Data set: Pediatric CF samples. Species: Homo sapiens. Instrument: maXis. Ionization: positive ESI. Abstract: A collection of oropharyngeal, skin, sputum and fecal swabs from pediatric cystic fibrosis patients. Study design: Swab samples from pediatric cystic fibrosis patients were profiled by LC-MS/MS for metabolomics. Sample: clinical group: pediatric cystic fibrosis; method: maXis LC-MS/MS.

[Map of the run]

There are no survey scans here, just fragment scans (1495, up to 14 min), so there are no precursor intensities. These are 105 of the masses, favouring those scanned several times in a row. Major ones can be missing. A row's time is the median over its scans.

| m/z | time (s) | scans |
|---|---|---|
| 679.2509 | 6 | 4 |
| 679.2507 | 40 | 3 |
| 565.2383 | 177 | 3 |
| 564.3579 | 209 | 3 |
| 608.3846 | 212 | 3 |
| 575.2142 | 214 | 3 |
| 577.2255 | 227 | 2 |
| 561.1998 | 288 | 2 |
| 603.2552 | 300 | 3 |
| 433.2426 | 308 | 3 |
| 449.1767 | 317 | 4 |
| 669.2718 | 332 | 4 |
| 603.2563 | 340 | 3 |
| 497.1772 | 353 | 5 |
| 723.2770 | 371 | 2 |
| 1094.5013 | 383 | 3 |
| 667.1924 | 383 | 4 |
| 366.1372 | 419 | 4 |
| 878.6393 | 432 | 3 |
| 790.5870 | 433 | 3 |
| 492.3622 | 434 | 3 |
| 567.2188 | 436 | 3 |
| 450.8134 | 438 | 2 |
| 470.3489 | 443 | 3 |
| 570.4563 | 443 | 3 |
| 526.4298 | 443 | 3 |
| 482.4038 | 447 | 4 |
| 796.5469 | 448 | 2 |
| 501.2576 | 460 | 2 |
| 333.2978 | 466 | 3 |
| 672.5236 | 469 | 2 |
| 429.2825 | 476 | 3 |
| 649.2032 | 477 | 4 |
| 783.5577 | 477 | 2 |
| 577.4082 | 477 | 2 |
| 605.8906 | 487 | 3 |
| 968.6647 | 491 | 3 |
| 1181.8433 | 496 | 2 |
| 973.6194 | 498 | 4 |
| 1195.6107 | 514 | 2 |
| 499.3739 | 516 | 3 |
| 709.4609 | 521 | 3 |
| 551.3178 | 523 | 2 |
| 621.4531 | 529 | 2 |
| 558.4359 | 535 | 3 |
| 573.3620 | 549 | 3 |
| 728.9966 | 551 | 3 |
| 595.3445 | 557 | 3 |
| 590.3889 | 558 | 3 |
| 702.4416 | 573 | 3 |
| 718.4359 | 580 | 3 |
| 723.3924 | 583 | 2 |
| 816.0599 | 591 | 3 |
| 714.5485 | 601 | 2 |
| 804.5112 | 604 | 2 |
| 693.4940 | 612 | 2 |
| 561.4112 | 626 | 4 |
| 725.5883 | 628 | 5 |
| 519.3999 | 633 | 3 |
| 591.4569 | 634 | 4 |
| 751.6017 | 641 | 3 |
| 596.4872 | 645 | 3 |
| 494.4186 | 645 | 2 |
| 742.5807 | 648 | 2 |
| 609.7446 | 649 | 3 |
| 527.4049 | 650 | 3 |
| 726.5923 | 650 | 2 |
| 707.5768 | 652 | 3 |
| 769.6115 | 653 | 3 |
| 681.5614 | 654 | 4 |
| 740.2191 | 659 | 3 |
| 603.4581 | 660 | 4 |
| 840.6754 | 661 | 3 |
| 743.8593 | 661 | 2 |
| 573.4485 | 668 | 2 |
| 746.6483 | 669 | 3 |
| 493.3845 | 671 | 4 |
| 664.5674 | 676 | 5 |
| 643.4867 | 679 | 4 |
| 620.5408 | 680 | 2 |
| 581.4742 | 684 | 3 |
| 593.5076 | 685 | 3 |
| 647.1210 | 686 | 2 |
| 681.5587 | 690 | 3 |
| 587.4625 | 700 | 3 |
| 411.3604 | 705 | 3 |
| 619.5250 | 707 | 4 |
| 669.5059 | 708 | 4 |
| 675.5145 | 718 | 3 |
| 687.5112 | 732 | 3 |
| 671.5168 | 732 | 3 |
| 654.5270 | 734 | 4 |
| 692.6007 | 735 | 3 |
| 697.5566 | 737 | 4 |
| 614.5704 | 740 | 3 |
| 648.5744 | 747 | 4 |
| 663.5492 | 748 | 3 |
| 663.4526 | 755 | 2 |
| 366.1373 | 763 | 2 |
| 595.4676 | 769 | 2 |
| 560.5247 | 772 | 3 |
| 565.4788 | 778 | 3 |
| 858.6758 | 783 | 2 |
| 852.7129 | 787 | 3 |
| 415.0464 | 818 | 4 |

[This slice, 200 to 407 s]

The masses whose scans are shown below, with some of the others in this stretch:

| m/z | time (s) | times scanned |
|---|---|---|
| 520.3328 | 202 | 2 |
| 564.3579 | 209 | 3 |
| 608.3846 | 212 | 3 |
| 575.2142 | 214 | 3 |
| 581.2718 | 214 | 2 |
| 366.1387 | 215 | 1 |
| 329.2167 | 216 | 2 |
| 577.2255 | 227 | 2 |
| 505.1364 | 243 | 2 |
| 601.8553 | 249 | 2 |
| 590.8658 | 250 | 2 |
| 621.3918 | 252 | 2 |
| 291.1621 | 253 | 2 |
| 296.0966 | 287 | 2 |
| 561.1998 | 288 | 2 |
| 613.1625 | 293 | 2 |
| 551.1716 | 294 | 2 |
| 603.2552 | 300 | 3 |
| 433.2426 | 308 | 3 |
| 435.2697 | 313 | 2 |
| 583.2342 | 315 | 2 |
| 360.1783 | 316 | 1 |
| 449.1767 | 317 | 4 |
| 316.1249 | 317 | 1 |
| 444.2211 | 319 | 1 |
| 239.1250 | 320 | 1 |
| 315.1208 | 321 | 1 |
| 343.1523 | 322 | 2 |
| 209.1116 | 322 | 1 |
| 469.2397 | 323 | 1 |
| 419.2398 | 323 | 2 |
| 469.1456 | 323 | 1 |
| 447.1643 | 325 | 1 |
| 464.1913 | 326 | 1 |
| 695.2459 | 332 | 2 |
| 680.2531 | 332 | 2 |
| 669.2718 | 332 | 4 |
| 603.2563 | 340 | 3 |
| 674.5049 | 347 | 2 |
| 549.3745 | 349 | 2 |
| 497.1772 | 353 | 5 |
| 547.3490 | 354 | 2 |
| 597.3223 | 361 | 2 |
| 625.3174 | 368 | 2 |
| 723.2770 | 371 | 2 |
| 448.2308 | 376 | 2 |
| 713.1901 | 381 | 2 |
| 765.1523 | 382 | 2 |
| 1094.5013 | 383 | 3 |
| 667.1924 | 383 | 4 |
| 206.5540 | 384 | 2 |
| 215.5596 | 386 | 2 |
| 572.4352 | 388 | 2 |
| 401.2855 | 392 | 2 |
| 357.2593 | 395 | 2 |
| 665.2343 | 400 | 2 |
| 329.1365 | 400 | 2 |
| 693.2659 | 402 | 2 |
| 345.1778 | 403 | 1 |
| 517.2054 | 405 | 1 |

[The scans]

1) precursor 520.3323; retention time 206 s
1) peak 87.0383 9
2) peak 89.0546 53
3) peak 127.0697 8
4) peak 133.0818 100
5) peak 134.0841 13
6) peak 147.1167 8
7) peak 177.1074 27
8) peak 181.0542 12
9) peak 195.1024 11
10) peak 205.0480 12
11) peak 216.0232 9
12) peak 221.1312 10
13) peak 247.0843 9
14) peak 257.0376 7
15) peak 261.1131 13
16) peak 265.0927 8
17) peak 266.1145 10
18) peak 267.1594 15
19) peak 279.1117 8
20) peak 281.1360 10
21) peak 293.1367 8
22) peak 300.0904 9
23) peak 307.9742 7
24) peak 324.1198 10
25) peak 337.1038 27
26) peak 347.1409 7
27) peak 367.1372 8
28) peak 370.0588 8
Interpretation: Ion formula probably C22H50NO12+. Some main peaks are unassigned, so the spectrum may be mixed.

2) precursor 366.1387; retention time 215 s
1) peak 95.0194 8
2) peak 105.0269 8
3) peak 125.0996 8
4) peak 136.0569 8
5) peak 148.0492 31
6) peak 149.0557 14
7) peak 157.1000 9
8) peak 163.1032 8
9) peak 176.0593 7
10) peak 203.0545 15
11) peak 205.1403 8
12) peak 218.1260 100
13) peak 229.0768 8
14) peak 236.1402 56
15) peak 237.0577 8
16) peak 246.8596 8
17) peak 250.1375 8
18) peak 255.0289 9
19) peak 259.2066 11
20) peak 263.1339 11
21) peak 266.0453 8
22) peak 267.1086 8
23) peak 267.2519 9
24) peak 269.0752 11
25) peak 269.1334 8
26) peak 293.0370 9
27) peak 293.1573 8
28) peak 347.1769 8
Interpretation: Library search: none. Formula: undetermined. Small ions: 157.1000 C12H13+.

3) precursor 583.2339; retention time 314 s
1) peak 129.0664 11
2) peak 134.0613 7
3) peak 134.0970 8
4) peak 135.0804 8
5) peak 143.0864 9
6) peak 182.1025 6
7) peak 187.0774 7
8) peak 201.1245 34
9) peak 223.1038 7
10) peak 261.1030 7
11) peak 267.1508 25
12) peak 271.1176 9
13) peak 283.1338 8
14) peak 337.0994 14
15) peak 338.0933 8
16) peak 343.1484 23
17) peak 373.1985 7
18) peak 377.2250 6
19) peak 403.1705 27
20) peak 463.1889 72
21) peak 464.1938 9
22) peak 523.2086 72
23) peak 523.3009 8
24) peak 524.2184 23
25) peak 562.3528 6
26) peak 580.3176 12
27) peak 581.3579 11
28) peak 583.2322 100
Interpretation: Ion formula C26H40NaO13+; adduct and structure open. A better scan would help confirm this.

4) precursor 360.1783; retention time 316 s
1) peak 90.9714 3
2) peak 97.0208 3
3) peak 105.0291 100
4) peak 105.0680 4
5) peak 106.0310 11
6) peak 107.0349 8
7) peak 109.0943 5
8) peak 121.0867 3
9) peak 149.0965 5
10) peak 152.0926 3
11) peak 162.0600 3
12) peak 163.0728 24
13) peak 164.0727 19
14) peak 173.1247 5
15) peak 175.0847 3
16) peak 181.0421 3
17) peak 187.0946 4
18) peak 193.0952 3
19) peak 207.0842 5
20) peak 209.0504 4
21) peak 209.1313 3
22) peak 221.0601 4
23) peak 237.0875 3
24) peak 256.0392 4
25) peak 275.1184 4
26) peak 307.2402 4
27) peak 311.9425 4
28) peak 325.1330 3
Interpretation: Ion formula probably C20H26NO5+. A better scan would help confirm this. Some main peaks are unassigned, so the spectrum may be mixed.

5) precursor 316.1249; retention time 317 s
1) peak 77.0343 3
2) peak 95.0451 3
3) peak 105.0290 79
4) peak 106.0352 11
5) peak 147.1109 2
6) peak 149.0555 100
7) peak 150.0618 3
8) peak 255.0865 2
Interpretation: Ion formula C18H19O5+; adduct and structure open. What was isolated is the M+1 isotope of that ion.

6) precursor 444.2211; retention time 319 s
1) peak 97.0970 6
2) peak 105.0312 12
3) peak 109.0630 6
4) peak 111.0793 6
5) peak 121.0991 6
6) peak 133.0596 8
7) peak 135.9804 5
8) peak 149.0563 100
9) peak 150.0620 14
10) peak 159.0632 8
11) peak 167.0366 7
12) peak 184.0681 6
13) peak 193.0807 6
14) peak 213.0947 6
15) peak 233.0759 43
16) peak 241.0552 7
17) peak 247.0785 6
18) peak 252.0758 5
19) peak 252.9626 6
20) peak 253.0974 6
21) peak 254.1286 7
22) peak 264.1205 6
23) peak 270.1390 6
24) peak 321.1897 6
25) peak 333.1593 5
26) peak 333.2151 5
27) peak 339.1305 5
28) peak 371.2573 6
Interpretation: Ion formula probably C21H34NO9+. A better scan would help confirm this. Some main peaks are unassigned, so the spectrum may be mixed.

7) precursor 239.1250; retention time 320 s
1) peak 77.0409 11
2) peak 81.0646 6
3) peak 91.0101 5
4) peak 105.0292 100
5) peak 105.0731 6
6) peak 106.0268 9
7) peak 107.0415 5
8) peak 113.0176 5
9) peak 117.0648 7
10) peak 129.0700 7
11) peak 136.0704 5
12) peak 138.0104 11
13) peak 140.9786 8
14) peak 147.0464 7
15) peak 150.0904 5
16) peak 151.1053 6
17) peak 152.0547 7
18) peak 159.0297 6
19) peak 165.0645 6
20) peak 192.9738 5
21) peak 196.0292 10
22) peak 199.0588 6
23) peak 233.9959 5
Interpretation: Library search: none. Formula: undetermined. Small ions: 117.0648 C4H9N2O2+.

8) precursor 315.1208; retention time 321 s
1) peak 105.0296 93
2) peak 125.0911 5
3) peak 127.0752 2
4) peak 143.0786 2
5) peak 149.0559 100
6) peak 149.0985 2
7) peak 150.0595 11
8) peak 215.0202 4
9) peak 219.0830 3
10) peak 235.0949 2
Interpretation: Ion formula C18H19O5+; adduct and structure open. A better scan would help confirm this. Some main peaks are unassigned, so the spectrum may be mixed.

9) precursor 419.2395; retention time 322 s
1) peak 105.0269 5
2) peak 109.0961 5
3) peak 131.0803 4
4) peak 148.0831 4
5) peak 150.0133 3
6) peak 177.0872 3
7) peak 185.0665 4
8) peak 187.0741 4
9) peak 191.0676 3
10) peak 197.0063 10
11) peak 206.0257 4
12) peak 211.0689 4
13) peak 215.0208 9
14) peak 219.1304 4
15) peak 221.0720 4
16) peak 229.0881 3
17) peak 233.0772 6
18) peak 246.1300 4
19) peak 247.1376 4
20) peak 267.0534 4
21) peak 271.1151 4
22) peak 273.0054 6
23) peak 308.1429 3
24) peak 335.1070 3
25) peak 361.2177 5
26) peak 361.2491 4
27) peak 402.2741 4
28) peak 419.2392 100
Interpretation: Ion formula probably C22H36NaO6+. Another ion of the same compound would help confirm this.

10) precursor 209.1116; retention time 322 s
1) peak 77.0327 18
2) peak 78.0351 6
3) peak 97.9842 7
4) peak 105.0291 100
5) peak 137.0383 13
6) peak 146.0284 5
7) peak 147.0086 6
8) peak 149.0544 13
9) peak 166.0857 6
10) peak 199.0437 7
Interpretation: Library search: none. Candidate ion formulas, none certain: C7H17N2O5+, score 0.10.

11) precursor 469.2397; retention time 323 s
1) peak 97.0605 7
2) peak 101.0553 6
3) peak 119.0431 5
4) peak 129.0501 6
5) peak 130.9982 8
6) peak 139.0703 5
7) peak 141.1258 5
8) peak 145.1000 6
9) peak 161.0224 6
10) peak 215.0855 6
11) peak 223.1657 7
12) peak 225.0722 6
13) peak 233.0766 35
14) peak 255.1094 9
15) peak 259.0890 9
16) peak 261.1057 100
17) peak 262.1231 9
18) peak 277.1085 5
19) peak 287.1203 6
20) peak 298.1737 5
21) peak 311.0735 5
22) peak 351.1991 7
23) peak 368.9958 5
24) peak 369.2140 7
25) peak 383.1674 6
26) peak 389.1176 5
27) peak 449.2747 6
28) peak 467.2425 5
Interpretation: Ion formula probably C22H38NaO9+. The call may need more than this one scan.

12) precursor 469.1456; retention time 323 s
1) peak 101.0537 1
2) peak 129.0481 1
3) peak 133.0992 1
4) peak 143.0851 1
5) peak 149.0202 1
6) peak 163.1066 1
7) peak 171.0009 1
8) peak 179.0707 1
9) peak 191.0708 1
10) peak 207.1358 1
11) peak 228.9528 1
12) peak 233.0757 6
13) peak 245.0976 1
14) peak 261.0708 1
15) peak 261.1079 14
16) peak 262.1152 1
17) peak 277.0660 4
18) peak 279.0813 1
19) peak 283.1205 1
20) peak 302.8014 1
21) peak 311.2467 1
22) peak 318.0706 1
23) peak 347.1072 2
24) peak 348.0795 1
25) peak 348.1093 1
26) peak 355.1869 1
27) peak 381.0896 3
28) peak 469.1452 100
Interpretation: Ion formula probably C24H26ClN4O2S+. A better scan would help confirm this.

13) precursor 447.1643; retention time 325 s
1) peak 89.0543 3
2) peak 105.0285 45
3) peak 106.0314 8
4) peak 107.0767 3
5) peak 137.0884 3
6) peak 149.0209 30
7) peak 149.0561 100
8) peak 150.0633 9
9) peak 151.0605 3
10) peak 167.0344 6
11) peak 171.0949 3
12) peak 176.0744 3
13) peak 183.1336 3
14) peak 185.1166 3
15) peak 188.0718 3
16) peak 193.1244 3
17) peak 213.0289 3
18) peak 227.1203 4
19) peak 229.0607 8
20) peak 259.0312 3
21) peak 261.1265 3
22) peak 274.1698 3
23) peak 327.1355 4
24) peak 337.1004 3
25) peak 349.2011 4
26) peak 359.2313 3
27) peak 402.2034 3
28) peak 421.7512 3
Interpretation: Ion formula probably C23H27O9+. Another ion of the same compound would help confirm this. Some main peaks are unassigned, so the spectrum may be mixed.

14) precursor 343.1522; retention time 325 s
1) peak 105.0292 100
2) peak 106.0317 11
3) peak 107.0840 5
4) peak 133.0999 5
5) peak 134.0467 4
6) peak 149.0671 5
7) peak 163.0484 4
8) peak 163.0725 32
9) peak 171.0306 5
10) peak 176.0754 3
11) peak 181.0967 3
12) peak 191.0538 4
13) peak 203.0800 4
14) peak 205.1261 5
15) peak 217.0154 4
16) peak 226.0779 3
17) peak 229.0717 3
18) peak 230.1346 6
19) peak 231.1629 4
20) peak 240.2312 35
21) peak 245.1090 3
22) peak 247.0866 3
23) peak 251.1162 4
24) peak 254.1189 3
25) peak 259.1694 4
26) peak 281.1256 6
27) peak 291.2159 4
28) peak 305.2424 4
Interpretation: Ion formula probably C20H23O5+. Some main peaks are unassigned, so the spectrum may be mixed.

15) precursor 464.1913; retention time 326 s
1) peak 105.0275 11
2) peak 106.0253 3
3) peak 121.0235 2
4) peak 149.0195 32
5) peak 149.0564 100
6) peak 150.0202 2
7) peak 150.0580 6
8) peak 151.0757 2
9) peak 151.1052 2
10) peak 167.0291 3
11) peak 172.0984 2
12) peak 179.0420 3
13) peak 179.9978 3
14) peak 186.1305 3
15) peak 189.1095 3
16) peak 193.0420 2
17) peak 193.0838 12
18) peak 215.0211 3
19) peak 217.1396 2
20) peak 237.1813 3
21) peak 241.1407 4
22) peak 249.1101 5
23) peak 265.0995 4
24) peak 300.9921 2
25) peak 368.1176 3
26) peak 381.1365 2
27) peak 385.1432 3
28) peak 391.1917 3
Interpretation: Ion formula C23H30NO9+; adduct and structure open. A better scan would help confirm this. Some main peaks are unassigned, so the spectrum may be mixed.

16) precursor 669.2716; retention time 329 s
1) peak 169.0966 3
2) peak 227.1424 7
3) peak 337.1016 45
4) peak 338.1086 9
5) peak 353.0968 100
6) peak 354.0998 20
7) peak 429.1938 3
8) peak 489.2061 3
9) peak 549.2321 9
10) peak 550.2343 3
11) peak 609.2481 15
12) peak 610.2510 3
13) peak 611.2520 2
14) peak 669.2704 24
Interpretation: Ion formula probably C30H46NaO15+. (p = 0.69).
Assigned peaks: 669.2704: C30H46NaO15+ (precursor) | 609.2481: C28H42NaO13+ | 549.2321: C28H37O11+ | 227.1424: C16H19O+

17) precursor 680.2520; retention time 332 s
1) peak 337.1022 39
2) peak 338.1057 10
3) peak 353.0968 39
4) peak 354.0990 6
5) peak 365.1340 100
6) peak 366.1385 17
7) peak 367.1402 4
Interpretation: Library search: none. Candidate ion formulas, none certain: C30H43NNaO15+, score 0.22.

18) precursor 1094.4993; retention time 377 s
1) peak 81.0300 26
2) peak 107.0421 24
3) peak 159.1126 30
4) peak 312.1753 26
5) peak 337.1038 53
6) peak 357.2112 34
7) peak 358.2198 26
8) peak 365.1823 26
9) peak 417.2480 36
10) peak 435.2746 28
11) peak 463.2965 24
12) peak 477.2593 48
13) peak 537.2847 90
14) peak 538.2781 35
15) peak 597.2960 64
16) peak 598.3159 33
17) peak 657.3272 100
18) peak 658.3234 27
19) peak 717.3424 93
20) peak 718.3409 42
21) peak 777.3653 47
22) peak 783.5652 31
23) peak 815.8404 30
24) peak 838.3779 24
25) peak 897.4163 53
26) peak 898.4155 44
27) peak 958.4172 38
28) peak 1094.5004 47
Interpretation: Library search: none. Formula: undetermined. Small ions: 159.1126 C7H15N2O2+.

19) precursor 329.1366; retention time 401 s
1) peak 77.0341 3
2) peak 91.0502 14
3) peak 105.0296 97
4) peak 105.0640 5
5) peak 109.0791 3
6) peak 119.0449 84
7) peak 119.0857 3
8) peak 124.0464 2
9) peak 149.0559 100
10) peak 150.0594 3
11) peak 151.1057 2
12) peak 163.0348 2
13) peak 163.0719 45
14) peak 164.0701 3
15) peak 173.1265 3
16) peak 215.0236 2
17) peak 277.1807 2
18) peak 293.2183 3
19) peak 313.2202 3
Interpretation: Likely formula C19H20O5 ([M+H]+, ion C19H21O5+). Some main peaks are unassigned, so the spectrum may be mixed.

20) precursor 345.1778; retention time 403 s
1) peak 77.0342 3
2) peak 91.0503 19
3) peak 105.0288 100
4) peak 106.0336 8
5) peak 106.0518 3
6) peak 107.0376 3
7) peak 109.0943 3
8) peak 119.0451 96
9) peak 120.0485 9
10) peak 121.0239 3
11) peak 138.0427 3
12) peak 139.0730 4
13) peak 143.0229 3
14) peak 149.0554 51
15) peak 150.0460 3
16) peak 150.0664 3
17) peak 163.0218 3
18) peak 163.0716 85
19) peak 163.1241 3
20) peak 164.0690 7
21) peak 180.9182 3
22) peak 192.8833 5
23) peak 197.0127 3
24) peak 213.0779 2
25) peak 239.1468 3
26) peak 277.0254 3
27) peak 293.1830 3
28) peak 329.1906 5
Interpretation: Ion formula probably C19H25N2O4+. (p = 0.74).
Assigned peaks: 163.0716: C5H11N2O4+ | 149.0554: C4H9N2O4+ | 119.0451: C3H7N2O3+ | 105.0288: C2H5N2O3+ | 91.0503: C2H7N2O2+

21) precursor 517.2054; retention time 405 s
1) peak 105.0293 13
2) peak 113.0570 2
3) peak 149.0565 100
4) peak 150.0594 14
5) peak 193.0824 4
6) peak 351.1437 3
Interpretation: Ion formula probably C27H33O10+. A better scan would help confirm this. Some main peaks are unassigned, so the spectrum may be mixed.

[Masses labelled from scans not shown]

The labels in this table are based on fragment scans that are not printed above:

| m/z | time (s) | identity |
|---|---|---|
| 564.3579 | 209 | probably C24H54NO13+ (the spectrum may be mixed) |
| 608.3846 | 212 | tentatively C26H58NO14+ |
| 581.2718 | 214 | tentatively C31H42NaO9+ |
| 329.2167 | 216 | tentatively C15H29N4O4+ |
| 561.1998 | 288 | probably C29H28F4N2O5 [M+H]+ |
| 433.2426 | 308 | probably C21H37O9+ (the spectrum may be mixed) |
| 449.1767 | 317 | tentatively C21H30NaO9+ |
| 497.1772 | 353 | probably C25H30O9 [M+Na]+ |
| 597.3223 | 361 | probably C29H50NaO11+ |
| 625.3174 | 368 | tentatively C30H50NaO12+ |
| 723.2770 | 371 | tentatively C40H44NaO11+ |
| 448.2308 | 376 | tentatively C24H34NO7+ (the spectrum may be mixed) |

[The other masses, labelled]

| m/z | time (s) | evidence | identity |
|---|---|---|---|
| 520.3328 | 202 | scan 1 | tentatively C22H50NO12+ (the spectrum may be mixed) |
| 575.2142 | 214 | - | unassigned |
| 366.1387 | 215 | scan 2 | unassigned |
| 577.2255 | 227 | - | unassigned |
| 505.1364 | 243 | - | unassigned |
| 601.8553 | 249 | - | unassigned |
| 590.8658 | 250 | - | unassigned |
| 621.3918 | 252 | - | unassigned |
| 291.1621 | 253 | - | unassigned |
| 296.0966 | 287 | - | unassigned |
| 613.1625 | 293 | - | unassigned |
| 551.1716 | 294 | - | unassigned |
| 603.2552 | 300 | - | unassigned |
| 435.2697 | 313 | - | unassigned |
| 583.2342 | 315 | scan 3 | probably C26H40NaO13+ |
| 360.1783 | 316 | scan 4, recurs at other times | tentatively C20H26NO5+ (the spectrum may be mixed) (perhaps background, or a peak's tail) |
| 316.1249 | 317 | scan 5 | perhaps an isotope peak of C18H19O5+ |
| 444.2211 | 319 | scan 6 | tentatively C21H34NO9+ (the spectrum may be mixed) |
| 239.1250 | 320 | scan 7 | unassigned |
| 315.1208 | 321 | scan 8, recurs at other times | probably C18H19O5+ (the spectrum may be mixed) (perhaps background, or a peak's tail) |
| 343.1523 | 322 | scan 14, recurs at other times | tentatively C20H23O5+ (the spectrum may be mixed) (perhaps background, or a peak's tail) |
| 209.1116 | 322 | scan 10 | unassigned |
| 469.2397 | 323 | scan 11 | tentatively C22H38NaO9+ |
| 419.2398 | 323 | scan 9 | tentatively C22H36NaO6+ |
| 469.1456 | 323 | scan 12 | tentatively C24H26ClN4O2S+ |
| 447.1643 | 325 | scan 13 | tentatively C23H27O9+ (the spectrum may be mixed) |
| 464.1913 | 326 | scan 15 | probably C23H30NO9+ (the spectrum may be mixed) |
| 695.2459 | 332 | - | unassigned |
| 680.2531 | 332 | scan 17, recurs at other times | unassigned (perhaps background, or a peak's tail) |
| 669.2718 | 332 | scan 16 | tentatively C30H46NaO15+ |
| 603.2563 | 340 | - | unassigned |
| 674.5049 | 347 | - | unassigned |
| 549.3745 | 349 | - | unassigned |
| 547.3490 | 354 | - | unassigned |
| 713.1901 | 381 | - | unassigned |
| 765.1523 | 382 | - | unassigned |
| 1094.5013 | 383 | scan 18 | unassigned |
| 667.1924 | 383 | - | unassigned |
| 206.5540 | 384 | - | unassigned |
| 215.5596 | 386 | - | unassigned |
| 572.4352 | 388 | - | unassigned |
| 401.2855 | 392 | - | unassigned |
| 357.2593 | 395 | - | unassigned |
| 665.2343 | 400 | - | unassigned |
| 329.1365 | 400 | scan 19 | probably C19H20O5 [M+H]+ (the spectrum may be mixed) |
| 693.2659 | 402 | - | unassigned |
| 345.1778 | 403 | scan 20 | tentatively C19H25N2O4+ |
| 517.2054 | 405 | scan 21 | tentatively C27H33O10+ (the spectrum may be mixed) |